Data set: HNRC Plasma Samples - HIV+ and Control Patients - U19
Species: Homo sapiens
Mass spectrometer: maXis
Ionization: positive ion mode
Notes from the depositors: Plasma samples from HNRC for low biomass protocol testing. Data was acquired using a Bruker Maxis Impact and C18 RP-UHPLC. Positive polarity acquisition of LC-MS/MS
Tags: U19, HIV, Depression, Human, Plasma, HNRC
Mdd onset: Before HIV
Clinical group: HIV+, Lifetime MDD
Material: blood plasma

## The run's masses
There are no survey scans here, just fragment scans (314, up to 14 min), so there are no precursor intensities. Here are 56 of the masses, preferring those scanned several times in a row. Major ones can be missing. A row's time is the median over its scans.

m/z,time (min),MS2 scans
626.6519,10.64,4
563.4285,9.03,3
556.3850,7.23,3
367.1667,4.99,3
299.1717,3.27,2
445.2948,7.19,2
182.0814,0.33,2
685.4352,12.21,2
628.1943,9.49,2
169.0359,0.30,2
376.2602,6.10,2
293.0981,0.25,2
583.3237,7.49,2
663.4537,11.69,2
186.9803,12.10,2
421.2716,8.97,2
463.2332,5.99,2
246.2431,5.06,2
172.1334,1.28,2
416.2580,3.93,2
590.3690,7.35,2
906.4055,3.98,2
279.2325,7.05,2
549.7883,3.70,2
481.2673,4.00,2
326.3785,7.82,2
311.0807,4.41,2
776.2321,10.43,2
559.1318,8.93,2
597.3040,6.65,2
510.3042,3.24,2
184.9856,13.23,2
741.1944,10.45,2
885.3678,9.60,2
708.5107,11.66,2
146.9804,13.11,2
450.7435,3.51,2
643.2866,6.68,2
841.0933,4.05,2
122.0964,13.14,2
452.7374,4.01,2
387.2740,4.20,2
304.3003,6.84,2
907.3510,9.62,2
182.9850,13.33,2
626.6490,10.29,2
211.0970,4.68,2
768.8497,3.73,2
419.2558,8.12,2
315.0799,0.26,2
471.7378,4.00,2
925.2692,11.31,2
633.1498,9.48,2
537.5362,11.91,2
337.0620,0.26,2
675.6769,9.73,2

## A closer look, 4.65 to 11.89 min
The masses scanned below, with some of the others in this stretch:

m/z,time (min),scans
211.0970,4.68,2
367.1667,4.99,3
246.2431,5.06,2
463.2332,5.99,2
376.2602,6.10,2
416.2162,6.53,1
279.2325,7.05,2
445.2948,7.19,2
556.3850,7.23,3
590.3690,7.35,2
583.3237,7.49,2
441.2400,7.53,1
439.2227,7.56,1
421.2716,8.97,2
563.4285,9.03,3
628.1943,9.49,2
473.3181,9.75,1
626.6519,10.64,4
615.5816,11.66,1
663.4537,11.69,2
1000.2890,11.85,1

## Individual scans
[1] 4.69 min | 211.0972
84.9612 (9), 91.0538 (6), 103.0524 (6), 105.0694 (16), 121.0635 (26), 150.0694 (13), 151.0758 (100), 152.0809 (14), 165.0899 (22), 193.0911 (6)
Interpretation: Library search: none. Ranked ion formulas (unconfirmed): C11H15O4+, score 0.67. If right, neutral C11H14O4, [M+H]+. Under C11H15O4+: assigned product ions: 151.0758 C9H11O2+, 105.0694 C8H9+, 91.0538 C7H7+. Mass differences fit C2H4O2 to 151.0758.

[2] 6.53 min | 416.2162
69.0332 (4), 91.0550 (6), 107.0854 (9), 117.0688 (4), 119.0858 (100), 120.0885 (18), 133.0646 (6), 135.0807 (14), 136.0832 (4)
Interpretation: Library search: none. No formula scored well. Fragments with one fitting formula: 135.0807 C9H11O+, 119.0858 C9H11+, 107.0854 C8H11+.

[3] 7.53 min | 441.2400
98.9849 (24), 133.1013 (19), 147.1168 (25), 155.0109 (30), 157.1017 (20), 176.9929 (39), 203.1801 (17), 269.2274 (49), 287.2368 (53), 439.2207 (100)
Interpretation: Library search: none. No formula scored well. Fragments with one fitting formula: 157.1017 C12H13+, 147.1168 C11H15+, 133.1013 C10H13+.

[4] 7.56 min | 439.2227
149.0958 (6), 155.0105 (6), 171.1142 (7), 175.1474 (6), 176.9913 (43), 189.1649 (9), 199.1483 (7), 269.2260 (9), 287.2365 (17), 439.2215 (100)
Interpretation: Tentative composition C21H37NaO6P+.
Peak formulas, by exact mass:
- 149.0958: C10H13O+
- 175.1474: C13H19+
- 189.1649: C14H21+
- 199.1483: C15H19+
- 269.2260: C20H29+
- 287.2365: C20H31O+
- 439.2215: C21H37NaO6P+ (precursor)

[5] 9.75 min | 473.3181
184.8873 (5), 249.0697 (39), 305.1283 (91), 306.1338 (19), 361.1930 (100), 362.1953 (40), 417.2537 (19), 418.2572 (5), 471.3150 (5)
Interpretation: Ion C29H46O3P+, likely [M+H]+ of C29H45O3P; structure open.

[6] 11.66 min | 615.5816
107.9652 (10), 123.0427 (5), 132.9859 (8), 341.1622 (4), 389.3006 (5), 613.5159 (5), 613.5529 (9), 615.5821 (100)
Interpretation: Reads as inorganic or metal-containing ion.

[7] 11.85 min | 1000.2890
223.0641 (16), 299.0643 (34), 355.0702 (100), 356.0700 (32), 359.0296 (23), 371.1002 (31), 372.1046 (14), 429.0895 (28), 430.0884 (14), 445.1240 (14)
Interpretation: Reads as siloxane background ion.

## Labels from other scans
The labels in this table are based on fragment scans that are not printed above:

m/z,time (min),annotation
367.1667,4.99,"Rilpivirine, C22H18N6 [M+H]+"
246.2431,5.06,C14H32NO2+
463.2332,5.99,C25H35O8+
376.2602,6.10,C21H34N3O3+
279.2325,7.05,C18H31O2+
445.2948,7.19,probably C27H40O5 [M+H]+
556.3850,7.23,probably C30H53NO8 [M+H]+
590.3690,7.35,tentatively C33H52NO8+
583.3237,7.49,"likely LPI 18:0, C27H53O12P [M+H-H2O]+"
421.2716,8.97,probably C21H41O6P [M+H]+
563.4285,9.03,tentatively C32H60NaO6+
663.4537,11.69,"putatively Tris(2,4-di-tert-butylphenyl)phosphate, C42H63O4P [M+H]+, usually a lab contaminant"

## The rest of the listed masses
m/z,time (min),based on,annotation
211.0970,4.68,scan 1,unlabelled
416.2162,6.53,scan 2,unlabelled
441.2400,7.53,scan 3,unlabelled
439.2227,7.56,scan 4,tentatively C21H37NaO6P+
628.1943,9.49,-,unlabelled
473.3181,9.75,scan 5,probably C29H45O3P [M+H]+
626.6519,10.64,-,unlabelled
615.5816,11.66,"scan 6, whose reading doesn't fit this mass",unlabelled
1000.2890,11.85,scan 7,probably a siloxane background ion